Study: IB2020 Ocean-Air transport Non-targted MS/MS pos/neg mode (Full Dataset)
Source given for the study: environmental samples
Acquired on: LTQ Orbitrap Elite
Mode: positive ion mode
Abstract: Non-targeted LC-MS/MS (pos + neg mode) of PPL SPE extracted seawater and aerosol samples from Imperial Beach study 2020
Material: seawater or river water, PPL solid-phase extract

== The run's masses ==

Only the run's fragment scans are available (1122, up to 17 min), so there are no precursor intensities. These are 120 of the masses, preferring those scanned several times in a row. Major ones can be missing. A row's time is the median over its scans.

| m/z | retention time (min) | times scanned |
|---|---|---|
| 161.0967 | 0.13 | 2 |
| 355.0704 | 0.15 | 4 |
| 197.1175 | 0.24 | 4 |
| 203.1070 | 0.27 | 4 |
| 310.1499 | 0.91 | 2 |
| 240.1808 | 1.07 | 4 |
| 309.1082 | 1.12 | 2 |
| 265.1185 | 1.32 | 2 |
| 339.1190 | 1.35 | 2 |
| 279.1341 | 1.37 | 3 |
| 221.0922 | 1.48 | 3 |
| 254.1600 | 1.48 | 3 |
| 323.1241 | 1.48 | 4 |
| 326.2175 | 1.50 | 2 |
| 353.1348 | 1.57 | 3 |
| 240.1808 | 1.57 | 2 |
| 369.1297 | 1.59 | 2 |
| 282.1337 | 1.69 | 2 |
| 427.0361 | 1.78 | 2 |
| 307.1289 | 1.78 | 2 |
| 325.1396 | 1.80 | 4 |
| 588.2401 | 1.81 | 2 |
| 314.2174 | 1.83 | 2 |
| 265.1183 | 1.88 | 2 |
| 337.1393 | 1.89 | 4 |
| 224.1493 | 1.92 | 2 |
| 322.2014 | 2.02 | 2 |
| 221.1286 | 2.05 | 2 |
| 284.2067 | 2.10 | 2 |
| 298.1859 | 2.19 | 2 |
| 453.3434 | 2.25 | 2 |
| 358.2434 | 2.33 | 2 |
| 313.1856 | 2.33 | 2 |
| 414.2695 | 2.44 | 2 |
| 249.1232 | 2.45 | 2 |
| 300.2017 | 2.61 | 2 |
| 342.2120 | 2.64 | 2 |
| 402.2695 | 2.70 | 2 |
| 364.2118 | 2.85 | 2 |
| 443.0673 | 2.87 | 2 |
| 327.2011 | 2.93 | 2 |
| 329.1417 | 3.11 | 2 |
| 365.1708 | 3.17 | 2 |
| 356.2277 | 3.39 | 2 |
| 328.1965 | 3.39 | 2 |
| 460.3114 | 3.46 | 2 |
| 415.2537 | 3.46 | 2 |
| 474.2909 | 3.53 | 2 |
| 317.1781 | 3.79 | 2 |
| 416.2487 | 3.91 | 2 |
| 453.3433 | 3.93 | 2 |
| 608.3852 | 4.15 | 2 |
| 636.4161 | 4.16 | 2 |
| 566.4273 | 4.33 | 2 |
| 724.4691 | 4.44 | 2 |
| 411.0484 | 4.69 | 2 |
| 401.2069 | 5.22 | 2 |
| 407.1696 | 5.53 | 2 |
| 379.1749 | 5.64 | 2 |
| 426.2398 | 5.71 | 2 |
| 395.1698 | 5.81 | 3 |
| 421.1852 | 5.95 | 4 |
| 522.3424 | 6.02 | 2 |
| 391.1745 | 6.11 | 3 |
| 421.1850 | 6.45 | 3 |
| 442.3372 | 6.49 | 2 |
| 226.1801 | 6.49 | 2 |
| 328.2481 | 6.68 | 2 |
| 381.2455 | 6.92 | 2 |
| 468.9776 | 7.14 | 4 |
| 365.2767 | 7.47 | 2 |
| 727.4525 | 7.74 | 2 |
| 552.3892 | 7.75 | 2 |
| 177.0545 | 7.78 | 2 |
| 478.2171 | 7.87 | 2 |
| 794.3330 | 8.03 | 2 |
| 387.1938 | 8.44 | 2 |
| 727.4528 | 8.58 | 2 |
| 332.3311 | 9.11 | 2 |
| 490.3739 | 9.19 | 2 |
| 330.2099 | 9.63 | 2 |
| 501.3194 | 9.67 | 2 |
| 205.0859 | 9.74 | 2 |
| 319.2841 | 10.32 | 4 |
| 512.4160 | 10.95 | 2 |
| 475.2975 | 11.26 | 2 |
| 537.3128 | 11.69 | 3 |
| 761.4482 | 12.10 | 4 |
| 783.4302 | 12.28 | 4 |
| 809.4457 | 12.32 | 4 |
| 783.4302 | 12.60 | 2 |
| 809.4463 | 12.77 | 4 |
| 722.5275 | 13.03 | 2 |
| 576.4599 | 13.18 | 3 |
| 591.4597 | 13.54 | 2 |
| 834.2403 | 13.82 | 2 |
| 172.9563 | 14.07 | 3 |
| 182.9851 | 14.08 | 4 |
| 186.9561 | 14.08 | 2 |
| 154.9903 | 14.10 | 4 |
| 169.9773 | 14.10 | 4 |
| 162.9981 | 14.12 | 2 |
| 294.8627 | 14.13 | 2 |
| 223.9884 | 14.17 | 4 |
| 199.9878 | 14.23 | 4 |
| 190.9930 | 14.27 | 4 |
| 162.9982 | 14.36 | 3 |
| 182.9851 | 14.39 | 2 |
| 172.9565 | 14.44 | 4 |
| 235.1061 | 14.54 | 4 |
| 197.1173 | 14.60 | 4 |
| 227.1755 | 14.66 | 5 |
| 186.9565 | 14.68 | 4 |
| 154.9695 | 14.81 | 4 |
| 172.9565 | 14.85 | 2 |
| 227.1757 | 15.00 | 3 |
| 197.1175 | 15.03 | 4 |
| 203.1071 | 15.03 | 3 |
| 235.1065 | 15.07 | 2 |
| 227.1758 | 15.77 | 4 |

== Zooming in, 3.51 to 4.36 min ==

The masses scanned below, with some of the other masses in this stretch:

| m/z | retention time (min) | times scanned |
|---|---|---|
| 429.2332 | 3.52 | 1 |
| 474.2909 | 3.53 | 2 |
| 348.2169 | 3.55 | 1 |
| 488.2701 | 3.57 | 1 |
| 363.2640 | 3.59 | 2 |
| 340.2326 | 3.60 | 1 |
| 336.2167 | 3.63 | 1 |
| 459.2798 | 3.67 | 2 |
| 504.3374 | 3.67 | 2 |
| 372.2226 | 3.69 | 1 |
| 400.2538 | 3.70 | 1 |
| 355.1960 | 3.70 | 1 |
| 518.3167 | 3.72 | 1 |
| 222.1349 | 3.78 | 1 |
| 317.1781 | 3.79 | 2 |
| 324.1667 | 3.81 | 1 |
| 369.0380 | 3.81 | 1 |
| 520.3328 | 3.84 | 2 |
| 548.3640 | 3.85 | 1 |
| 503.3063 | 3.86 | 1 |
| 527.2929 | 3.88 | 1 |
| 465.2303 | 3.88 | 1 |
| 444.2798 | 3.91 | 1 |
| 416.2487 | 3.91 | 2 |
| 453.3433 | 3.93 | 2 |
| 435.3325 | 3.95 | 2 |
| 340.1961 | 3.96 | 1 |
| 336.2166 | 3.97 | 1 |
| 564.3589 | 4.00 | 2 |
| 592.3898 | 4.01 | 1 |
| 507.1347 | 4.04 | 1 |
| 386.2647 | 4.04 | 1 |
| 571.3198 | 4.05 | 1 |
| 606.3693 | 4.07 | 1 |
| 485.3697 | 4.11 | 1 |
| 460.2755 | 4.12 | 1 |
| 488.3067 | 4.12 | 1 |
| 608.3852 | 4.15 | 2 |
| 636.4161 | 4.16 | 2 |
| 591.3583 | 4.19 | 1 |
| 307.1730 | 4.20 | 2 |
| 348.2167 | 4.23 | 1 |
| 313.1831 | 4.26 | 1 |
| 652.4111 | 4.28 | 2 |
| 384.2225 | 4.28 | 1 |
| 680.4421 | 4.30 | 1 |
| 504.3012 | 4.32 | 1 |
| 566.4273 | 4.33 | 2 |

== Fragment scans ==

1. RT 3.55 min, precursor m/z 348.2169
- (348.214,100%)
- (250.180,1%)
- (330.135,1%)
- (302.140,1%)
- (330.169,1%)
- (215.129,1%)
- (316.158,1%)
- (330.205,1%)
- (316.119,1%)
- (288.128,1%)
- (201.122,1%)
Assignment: Composition C20H30NO4+; not identified further. A better scan would help confirm this.

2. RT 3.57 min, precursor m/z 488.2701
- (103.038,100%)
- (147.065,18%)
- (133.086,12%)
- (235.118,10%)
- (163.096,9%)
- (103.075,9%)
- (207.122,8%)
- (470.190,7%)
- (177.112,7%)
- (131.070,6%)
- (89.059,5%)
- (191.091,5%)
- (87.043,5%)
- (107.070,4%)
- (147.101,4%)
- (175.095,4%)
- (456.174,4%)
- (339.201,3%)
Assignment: Ion C20H42NO12+, likely [M+NH4]+ of C20H38O12; structure open. Estimated probability 0.90. Class: Carboxylic acids and derivatives.
Peak assignments:
  m/z 87.043 C4H7O2+
  m/z 89.059 C4H9O2+
  m/z 103.038 C4H7O3+
  m/z 103.075 C5H11O2+
  m/z 107.070 C4H11O3+
  m/z 131.070 C6H11O3+
  m/z 133.086 C6H13O3+
  m/z 147.065 C6H11O4+
  m/z 147.101 C7H15O3+
  m/z 163.096 C7H15O4+
  m/z 177.112 C8H17O4+
  m/z 191.091 C8H15O5+
  m/z 207.122 C9H19O5+
Chance of each structure for C20H38O12 [M+NH4]+:
  CCOC(=O)COCCOCCOCCOCCOCCOCCOCCOCC(=O)O (in silico), p=15%
  COC(=O)CCOCCOCCOCCOCCOCCOCCOCCOCC(=O)O, p=13%
  COC(=O)COCCOCCOCCOCCOCCOCCOCCOCC(=O)OC, p=4%
  CC(=O)OCCOCCOCCOCCOCCOCCOCCOCCOCC(=O)O, p=3%
  not listed, p=65%

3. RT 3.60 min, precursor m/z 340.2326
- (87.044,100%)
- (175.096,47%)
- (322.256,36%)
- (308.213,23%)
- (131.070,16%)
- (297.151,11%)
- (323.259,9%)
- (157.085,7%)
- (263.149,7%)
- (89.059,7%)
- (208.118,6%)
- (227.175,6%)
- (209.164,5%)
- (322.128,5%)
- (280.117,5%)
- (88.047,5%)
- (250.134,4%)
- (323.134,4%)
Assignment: Best ion formula, uncertain: C15H34NO7+. Estimated probability 0.52.
Peak assignments:
  m/z 87.044 C4H7O2+
  m/z 89.059 C4H9O2+
  m/z 131.070 C6H11O3+
  m/z 157.085 C8H13O3+
  m/z 175.096 C8H15O4+
  m/z 263.149 C12H23O6+

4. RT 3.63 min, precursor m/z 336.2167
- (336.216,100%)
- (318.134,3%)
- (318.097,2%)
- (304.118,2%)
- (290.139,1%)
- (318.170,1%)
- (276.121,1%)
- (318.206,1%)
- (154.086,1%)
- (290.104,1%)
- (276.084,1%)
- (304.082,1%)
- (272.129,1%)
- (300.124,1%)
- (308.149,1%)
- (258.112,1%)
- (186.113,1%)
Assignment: Probably not a sample metabolite as such: calcium adduct ion, CaC13H34N3O4+. Estimated probability 0.58.

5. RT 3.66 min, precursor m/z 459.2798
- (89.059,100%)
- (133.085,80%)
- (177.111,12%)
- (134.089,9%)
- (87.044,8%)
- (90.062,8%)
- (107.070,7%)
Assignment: Likely decaethylene glycol, OCCOCCOCCOCCOCCOCCOCCOCCOCCOCCO (C20H42O11, [M+H]+). Estimated probability 0.71. Class: Organooxygen compounds.
Peak assignments:
  m/z 87.044 C4H7O2+
  m/z 89.059 C4H9O2+ (piece *CCOCCO)
  m/z 107.070 C4H11O3+ (piece *OCCOCCO)
  m/z 133.085 C6H13O3+ (piece *CCOCCOCCO)
  m/z 177.111 C8H17O4+ (piece *CCOCCOCCOCCO)
Chance of each structure for C20H42O11 [M+H]+:
  decaethylene glycol, OCCOCCOCCOCCOCCOCCOCCOCCOCCOCCO, p=71%
  not listed, p=29%

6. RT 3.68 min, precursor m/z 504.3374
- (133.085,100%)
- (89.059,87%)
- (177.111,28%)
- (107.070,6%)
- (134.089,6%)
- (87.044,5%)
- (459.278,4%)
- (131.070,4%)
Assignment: Tentatively CCOCCOCCOCCOCCOCCOCCOCCOCCOCCOCCO (C22H46O11, [M+NH4]+). Estimated probability 0.64. Class: Organooxygen compounds.
Peak assignments:
  m/z 87.044 C4H7O2+
  m/z 89.059 C4H9O2+
  m/z 107.070 C4H11O3+
  m/z 133.085 C6H13O3+
  m/z 177.111 C8H17O4+
Chance of each structure for C22H46O11 [M+NH4]+:
  CCOCCOCCOCCOCCOCCOCCOCCOCCOCCOCCO, p=64%
  OCCOCCOCCOCCOCCCCOCCOCCOCCOCCOCCO, p=3%
  not listed, p=33%

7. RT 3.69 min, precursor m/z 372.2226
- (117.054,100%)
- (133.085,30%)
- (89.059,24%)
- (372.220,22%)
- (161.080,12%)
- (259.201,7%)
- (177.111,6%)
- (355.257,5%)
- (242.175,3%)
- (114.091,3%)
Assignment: Ion C15H34NO9+, likely [M+NH4]+ of C15H30O9; structure open. Estimated probability 0.99. Class: Carboxylic acids and derivatives.
Peak assignments:
  m/z 89.059 C4H9O2+
  m/z 117.054 C5H9O3+
  m/z 133.085 C6H13O3+
  m/z 161.080 C7H13O4+
  m/z 177.111 C8H17O4+
  m/z 372.220 C15H34NO9+ precursor
Chance of each structure for C15H30O9 [M+NH4]+:
  COC(=O)COCCOCCOCCOCCOCCOCCO, p=46%
  O=C(O)CCOCCOCCOCCOCCOCCOCCO, p=22%
  not listed, p=32%

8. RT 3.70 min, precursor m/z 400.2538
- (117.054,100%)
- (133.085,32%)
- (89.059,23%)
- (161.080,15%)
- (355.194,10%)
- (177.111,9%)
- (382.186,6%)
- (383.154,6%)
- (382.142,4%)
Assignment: Ion C17H38NO9+, likely [M+NH4]+ of C17H34O9; structure open. Estimated probability 0.85. Class: Carboxylic acids and derivatives.
Peak assignments:
  m/z 89.059 C4H9O2+
  m/z 117.054 C5H9O3+
  m/z 133.085 C6H13O3+
  m/z 161.080 C7H13O4+
  m/z 177.111 C8H17O4+
  m/z 355.194 C15H31O9+ (C2H7N lost)
Chance of each structure for C17H34O9 [M+NH4]+:
  CCOCCOCCOCCOCCOCCOCCOCC(=O)OC, p=50%
  CCOC(=O)CCOCCOCCOCCOCCOCCOCCO, p=14%
  not listed, p=36%

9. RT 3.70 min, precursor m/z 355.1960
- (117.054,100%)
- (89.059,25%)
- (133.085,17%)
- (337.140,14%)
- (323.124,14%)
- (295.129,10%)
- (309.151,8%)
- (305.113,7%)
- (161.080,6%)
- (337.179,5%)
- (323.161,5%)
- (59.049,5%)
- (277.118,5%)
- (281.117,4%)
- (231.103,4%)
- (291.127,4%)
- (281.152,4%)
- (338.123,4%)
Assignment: Appears at about the same time as scan 7, and together they fit one molecule, C15H30O9, as [M+NH4]+ there and [M+H]+ here. Going by this scan only: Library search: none. Formula candidates: C15H31O9+, score 0.30. Small ions: 161.080 C7H13O4+, 133.085 C6H13O3+, 117.054 C5H9O3+, 89.059 C4H9O2+.

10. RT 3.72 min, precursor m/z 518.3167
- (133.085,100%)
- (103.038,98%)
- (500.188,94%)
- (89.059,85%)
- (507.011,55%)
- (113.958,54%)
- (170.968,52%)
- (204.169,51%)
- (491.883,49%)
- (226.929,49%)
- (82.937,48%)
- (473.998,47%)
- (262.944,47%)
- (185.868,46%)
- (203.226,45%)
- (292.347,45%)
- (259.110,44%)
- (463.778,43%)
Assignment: Composition C22H48NO12+; not identified further. A better scan would help confirm this.

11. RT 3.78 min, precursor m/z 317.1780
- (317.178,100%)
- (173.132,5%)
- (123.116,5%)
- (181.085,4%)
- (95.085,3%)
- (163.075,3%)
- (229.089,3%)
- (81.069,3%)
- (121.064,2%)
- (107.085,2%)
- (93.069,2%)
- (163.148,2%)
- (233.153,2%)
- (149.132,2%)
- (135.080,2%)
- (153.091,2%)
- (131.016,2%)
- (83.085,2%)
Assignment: Best ion formula, uncertain: C16H29O4S+. This ion alone may not settle the call. Estimated probability 0.67.
Peak assignments:
  m/z 81.069 C6H9+
  m/z 83.085 C6H11+
  m/z 93.069 C7H9+
  m/z 95.085 C7H11+
  m/z 107.085 C8H11+
  m/z 121.064 C8H9O+
  m/z 123.116 C9H15+
  m/z 131.016 C5H7O2S+
  m/z 135.080 C9H11O+
  m/z 149.132 C11H17+
  m/z 153.091 C9H13O2+
  m/z 163.075 C10H11O2+
  m/z 163.148 C12H19+
  m/z 173.132 C13H17+
  m/z 181.085 C10H13O3+
  m/z 229.089 C11H17O3S+ (C5H12O lost)
  m/z 233.153 C15H21O2+
  m/z 317.178 C16H29O4S+ precursor

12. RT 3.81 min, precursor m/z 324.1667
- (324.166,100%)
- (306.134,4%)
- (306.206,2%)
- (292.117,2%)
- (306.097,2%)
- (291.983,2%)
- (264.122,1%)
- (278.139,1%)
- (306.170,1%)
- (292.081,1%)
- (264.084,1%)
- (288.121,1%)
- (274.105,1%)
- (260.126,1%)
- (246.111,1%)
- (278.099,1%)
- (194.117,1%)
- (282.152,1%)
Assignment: Reads as metal adduct ion. Estimated probability 0.54.

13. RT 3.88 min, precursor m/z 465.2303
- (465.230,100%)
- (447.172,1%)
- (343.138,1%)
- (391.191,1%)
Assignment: Best ion formula, uncertain: C19H38NaO11+. This ion alone may not settle the call.

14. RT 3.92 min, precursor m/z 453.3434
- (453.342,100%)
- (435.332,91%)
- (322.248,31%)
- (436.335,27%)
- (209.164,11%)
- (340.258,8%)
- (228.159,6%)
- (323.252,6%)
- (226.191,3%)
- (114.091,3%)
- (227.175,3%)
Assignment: Tentatively O=C1CCCCCNC(=O)CCCCCNC(=O)CCCCCNC(=O)CCCCCN1 (C24H44N4O4, [M+H]+). Estimated probability 0.65. Class: Lactams.
Peak assignments:
  m/z 209.164 C12H21N2O+
  m/z 228.159 C12H22NO3+
  m/z 322.248 C18H32N3O2+
  m/z 340.258 C18H34N3O3+
  m/z 435.332 C24H43N4O3+ (H2O lost)
  m/z 453.342 C24H45N4O4+ precursor
Chance of each structure for C24H44N4O4 [M+H]+:
  O=C1CCCCCNC(=O)CCCCCNC(=O)CCCCCNC(=O)CCCCCN1, p=65%
  not listed, p=35%

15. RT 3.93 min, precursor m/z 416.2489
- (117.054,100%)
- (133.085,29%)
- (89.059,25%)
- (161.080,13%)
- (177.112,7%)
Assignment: Likely COC(=O)COCCOCCOCCOCCOCCOCCOCCO (C17H34O10, [M+NH4]+). Estimated probability 0.70. Class: Carboxylic acids and derivatives.
Peak assignments:
  m/z 89.059 C4H9O2+ (piece *CCOCCO)
  m/z 117.054 C5H9O3+
  m/z 133.085 C6H13O3+ (piece *CCOCCOCCO)
  m/z 161.080 C7H13O4+
  m/z 177.112 C8H17O4+ (piece *CCOCCOCCOCCO)
Chance of each structure for C17H34O10 [M+NH4]+:
  COC(=O)COCCOCCOCCOCCOCCOCCOCCO, p=70%
  O=C(O)CCOCCOCCOCCOCCOCCOCCOCCO, p=4%
  not listed, p=26%

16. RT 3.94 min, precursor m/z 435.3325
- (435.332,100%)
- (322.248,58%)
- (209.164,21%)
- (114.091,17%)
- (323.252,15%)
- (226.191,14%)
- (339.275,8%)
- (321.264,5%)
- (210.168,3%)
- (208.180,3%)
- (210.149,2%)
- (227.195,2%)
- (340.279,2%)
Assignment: Comes out with scan 14, and together they fit one molecule, C24H44N4O4, as [M+H]+ there and [M+H-H2O]+ here. That would make the ion C24H43N4O3+.
Peak assignments:
  m/z 114.091 C6H12NO+
  m/z 208.180 C12H22N3+
  m/z 209.164 C12H21N2O+
  m/z 210.149 C12H20NO2+
  m/z 226.191 C12H24N3O+
  m/z 321.264 C18H33N4O+
  m/z 322.248 C18H32N3O2+
  m/z 339.275 C18H35N4O2+ (C6H8O lost)
  m/z 435.332 C24H43N4O3+ precursor

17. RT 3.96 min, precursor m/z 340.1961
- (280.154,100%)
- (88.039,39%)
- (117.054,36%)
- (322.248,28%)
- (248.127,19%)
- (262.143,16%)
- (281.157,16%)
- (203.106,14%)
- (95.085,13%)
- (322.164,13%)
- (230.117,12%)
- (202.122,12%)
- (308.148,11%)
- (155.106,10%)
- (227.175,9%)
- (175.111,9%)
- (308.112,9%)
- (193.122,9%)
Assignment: Best ion formula, uncertain: C14H30NO8+. A better scan would help confirm this.

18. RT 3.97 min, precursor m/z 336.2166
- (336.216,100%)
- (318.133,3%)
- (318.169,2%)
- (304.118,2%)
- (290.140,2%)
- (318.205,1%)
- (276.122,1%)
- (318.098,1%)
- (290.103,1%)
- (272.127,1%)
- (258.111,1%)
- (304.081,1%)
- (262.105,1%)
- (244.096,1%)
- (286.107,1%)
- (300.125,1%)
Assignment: Probably not a sample metabolite as such: calcium adduct ion, CaC13H34N3O4+. Estimated probability 0.58.

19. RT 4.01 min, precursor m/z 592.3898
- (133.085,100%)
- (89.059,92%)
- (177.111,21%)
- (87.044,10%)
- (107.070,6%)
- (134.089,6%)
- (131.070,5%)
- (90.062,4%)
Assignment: Ion C26H58NO13+, likely [M+NH4]+ of C26H54O13; structure open. Estimated probability 0.77. Class: Organooxygen compounds.
Peak assignments:
  m/z 87.044 C4H7O2+
  m/z 89.059 C4H9O2+
  m/z 107.070 C4H11O3+
  m/z 131.070 C6H11O3+
  m/z 133.085 C6H13O3+
  m/z 177.111 C8H17O4+
Chance of each structure for C26H54O13 [M+NH4]+:
  CCOCCOCCOCCOCCOCCOCCOCCOCCOCCOCCOCCOCCO, p=43%
  OCCOCCOCCOCCOCCOCCCCOCCOCCOCCOCCOCCOCCO, p=5%
  not listed, p=52%

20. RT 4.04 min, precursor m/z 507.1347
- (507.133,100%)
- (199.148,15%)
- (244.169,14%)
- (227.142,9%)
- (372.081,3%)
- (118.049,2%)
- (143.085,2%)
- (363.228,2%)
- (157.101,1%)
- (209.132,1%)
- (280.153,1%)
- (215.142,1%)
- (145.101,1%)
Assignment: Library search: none. No formula scored well. Small ions: 157.101 C12H13+, 143.085 C11H11+, 118.049 C4H8NO3+.

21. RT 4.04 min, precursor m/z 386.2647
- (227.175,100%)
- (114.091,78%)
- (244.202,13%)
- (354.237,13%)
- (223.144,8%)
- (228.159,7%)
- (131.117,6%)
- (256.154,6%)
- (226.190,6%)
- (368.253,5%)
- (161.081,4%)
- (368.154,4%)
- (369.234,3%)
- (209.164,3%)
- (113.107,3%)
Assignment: Ion C19H36N3O5+, likely [M+H]+ of C19H35N3O5; structure open. Estimated probability 0.99. Class: Fatty Acyls.
Peak assignments:
  m/z 114.091 C6H12NO+
  m/z 131.117 C6H15N2O+
  m/z 161.081 C7H13O4+
  m/z 226.190 C12H24N3O+
  m/z 227.175 C12H23N2O2+
  m/z 228.159 C12H22NO3+
  m/z 244.202 C12H26N3O2+
  m/z 256.154 C13H22NO4+
  m/z 354.237 C18H32N3O4+ (CH4O lost)
  m/z 368.253 C19H34N3O4+ (H2O lost)

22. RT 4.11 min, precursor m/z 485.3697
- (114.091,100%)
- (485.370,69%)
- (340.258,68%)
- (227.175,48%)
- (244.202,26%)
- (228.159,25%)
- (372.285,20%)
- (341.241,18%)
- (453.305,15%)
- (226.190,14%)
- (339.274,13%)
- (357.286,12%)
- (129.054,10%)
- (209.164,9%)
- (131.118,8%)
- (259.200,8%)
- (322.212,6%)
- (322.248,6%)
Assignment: Ion C25H49N4O5+, likely [M+H]+ of C25H48N4O5; structure open. Estimated probability 0.83.
Peak assignments:
  m/z 114.091 C6H12NO+
  m/z 129.054 C6H9O3+
  m/z 131.118 C6H15N2O+
  m/z 209.164 C12H21N2O+
  m/z 226.190 C12H24N3O+
  m/z 227.175 C12H23N2O2+
  m/z 228.159 C12H22NO3+
  m/z 244.202 C12H26N3O2+
  m/z 259.200 C13H27N2O3+
  m/z 322.248 C18H32N3O2+
  m/z 339.274 C18H35N4O2+
  m/z 340.258 C18H34N3O3+
  m/z 341.241 C18H33N2O4+
  m/z 372.285 C19H38N3O4+
  m/z 485.370 C25H49N4O5+ precursor

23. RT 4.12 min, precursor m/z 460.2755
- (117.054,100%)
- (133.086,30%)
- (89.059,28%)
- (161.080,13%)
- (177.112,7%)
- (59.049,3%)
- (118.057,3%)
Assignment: Likely COC(=O)COCCOCCOCCOCCOCCOCCOCCOCCO (C19H38O11, [M+NH4]+). Estimated probability 0.74. Class: Carboxylic acids and derivatives.
Peak assignments:
  m/z 89.059 C4H9O2+ (piece *CCOCCO)
  m/z 117.054 C5H9O3+
  m/z 133.086 C6H13O3+ (piece *CCOCCOCCO)
  m/z 161.080 C7H13O4+
  m/z 177.112 C8H17O4+ (piece *CCOCCOCCOCCO)
Chance of each structure for C19H38O11 [M+NH4]+:
  COC(=O)COCCOCCOCCOCCOCCOCCOCCOCCO, p=74%
  O=C(O)CCOCCOCCOCCOCCOCCOCCOCCOCCO, p=5%
  not listed, p=21%

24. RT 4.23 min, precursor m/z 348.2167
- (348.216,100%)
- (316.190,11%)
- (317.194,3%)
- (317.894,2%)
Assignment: Best ion formula, uncertain: C20H30NO4+. Estimated probability 0.74.
Peak assignments:
  m/z 316.190 C19H26NO3+ (CH4O lost)
  m/z 348.216 C20H30NO4+ precursor

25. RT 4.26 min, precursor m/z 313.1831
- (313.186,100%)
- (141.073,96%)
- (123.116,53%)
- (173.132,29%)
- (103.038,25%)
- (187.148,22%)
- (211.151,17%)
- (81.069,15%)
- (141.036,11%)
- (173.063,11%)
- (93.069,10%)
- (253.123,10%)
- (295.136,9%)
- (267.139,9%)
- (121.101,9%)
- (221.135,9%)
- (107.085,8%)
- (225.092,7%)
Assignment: Precursor ion composition C17H29O3S+; no structure assigned.
Peak assignments:
  m/z 81.069 C6H9+
  m/z 93.069 C7H9+
  m/z 103.038 C4H7O3+
  m/z 107.085 C8H11+
  m/z 121.101 C9H13+
  m/z 123.116 C9H15+
  m/z 141.036 C7H9OS+
  m/z 141.073 C8H13S+
  m/z 173.063 C8H13O2S+
  m/z 173.132 C13H17+
  m/z 187.148 C14H19+
  m/z 211.151 C13H23S+
  m/z 221.135 C14H21S+ (C3H8O3 lost)
  m/z 267.139 C15H23O2S+ (C2H6O lost)

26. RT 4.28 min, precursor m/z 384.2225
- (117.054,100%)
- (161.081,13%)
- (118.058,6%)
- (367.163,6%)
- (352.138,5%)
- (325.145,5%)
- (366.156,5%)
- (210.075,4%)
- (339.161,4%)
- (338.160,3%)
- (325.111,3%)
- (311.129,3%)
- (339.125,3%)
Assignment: Ion C16H34NO9+, likely [M+NH4]+ of C16H30O9; structure open. Estimated probability 0.75.
Peak assignments:
  m/z 117.054 C5H9O3+
  m/z 161.081 C7H13O4+
  m/z 210.075 C10H12NO4+
Chance of each structure for C16H30O9 [M+NH4]+:
  CCOC(=O)CCOCCOCCOCCOCCOCC(=O)OC, p=48%
  not listed, p=52%

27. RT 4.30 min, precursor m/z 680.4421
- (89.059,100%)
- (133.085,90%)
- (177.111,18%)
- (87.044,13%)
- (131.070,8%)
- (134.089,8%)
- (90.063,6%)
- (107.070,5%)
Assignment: Ion C30H66NO15+, likely [M+NH4]+ of C30H62O15; structure open. Estimated probability 0.87. Class: Organooxygen compounds.
Peak assignments:
  m/z 87.044 C4H7O2+
  m/z 89.059 C4H9O2+
  m/z 107.070 C4H11O3+
  m/z 131.070 C6H11O3+
  m/z 133.085 C6H13O3+
  m/z 177.111 C8H17O4+
Chance of each structure for C30H62O15 [M+NH4]+:
  CCOCCOCCOCCOCCOCCOCCOCCOCCOCCOCCOCCOCCOCCOCCO, p=43%
  OCCOCCOCCOCCOCCOCCOCCCCOCCOCCOCCOCCOCCOCCOCCO, p=17%
  not listed, p=40%

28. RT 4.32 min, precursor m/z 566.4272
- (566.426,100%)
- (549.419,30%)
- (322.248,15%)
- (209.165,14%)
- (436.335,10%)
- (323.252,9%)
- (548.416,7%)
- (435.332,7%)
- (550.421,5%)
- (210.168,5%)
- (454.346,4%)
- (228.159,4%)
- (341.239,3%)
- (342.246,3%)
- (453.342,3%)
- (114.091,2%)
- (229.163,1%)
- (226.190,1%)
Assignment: Ion C30H56N5O5+, likely [M+H]+ of C30H55N5O5; structure open. A better scan would help confirm this. Estimated probability 0.79.
Peak assignments:
  m/z 114.091 C6H12NO+
  m/z 209.165 C12H21N2O+
  m/z 226.190 C12H24N3O+
  m/z 228.159 C12H22NO3+
  m/z 322.248 C18H32N3O2+
  m/z 323.252 C15H35N2O5+
  m/z 435.332 C24H43N4O3+
  m/z 453.342 C24H45N4O4+
  m/z 548.416 C30H54N5O4+ (H2O lost)
  m/z 566.426 C30H56N5O5+ precursor
Chance of each structure for C30H55N5O5 [M+H]+:
  O=C1CCCCCNC(=O)CCCCCNC(=O)CCCCCNC(=O)CCCCCNC(=O)CCCCCN1, p=32%
  not listed, p=68%

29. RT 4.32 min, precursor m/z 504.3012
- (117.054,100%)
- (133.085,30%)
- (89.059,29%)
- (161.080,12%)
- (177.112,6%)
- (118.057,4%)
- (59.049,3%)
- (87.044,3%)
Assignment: Likely COC(=O)COCCOCCOCCOCCOCCOCCOCCOCCOCCO (C21H42O12, [M+NH4]+). Estimated probability 0.79. Class: Carboxylic acids and derivatives.
Peak assignments:
  m/z 89.059 C4H9O2+ (piece *CCOCCO)
  m/z 117.054 C5H9O3+
  m/z 133.085 C6H13O3+ (piece *CCOCCOCCO)
  m/z 161.080 C7H13O4+
  m/z 177.112 C8H17O4+ (piece *CCOCCOCCOCCO)
Chance of each structure for C21H42O12 [M+NH4]+:
  COC(=O)COCCOCCOCCOCCOCCOCCOCCOCCOCCO, p=79%
  not listed, p=21%

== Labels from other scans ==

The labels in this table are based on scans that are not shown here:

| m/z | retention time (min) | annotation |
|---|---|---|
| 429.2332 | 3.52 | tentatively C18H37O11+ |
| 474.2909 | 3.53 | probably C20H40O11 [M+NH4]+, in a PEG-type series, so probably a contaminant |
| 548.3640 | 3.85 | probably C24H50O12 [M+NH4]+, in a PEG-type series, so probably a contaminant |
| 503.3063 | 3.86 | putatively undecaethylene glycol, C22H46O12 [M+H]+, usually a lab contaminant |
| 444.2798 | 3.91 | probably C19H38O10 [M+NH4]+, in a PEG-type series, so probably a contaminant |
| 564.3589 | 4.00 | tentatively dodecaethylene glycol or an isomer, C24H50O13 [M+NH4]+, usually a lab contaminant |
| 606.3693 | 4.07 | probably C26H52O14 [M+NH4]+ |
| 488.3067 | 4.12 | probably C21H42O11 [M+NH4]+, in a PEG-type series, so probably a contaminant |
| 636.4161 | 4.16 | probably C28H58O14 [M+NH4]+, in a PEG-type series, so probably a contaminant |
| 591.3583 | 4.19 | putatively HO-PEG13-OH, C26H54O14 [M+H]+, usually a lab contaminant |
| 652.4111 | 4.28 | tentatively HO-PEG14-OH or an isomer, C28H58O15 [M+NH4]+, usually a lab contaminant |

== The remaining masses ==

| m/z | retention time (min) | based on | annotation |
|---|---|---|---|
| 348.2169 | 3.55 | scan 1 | probably C20H30NO4+ |
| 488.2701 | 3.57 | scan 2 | probably C20H38O12 [M+NH4]+ |
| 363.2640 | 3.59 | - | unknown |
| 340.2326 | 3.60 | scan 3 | tentatively C15H34NO7+ |
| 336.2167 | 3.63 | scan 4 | probably a calcium adduct ion |
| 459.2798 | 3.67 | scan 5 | likely decaethylene glycol, C20H42O11 [M+H]+, usually a lab contaminant |
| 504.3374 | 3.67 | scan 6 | tentatively CCOCCOCCOCCOCCOCCOCCOCCOCCOCCOCCO, C22H46O11 [M+NH4]+, usually a lab contaminant |
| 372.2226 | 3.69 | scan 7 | probably C15H30O9 [M+NH4]+, in a PEG-type series, so probably a contaminant |
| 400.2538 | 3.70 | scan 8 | probably C17H34O9 [M+NH4]+, in a PEG-type series, so probably a contaminant |
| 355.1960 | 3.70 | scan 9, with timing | probably [M+H]+ of the molecule that gives 372.2226 (C15H30O9), in a PEG-type series, so probably a contaminant |
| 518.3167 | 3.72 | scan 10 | probably C22H48NO12+, in a PEG-type series, so probably a contaminant |
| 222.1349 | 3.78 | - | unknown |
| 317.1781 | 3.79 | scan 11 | tentatively C16H29O4S+ |
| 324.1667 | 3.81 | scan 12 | probably a metal adduct ion |
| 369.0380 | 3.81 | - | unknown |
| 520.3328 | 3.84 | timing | probably [M+NH4]+ of the molecule that gives 503.3063 (putatively undecaethylene glycol), usually a lab contaminant |
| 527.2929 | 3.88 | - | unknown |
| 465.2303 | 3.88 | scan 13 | tentatively C19H38NaO11+ |
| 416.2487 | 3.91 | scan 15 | likely COC(=O)COCCOCCOCCOCCOCCOCCOCCO, C17H34O10 [M+NH4]+, usually a lab contaminant |
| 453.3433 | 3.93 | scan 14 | tentatively O=C1CCCCCNC(=O)CCCCCNC(=O)CCCCCNC(=O)CCCCCN1, C24H44N4O4 [M+H]+, usually a lab contaminant |
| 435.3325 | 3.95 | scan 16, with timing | probably [M+H-H2O]+ of the molecule that gives 453.3433 (tentatively O=C1CCCCCNC(=O)CCCCCNC(=O)CCCCCNC(=O)CCCCCN1), usually a lab contaminant |
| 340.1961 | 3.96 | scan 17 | tentatively C14H30NO8+ |
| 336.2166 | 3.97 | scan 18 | probably a calcium adduct ion |
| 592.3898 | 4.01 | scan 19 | probably C26H54O13 [M+NH4]+, in a PEG-type series, so probably a contaminant |
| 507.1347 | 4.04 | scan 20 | unknown |
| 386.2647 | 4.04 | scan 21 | probably C19H35N3O5 [M+H]+ |
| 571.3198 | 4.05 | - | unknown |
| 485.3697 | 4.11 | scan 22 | probably C25H48N4O5 [M+H]+ |
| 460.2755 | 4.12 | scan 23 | likely COC(=O)COCCOCCOCCOCCOCCOCCOCCOCCO, C19H38O11 [M+NH4]+, usually a lab contaminant |
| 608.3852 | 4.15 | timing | probably [M+NH4]+ of the molecule that gives 591.3583 (putatively HO-PEG13-OH), usually a lab contaminant |
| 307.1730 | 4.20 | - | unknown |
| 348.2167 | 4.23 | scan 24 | tentatively C20H30NO4+ |
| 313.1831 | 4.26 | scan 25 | C17H29O3S+ |
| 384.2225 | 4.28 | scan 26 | probably C16H30O9 [M+NH4]+ |
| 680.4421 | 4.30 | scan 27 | probably C30H62O15 [M+NH4]+, in a PEG-type series, so probably a contaminant |
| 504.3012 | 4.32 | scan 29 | likely COC(=O)COCCOCCOCCOCCOCCOCCOCCOCCOCCO, C21H42O12 [M+NH4]+, usually a lab contaminant |
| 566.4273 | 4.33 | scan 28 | probably C30H55N5O5 [M+H]+ |

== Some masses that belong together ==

- At 3.69 min, 2 masses probably come from one molecule, C15H30O9, in a PEG-type series, so probably a contaminant: 372.2226 [M+NH4]+ and 355.1960 [M+H]+.
- At 3.86 min, 2 masses probably come from one molecule, putatively undecaethylene glycol (C22H46O12), usually a lab contaminant: 503.3063 [M+H]+ and 520.3328 [M+NH4]+.
- At 3.93 min, 2 masses probably come from one molecule, tentatively O=C1CCCCCNC(=O)CCCCCNC(=O)CCCCCNC(=O)CCCCCN1 (C24H44N4O4), usually a lab contaminant: 453.3433 [M+H]+ and 435.3325 [M+H-H2O]+.
- At 4.19 min, 2 masses probably come from one molecule, putatively HO-PEG13-OH (C26H54O14), usually a lab contaminant: 591.3583 [M+H]+ and 608.3852 [M+NH4]+.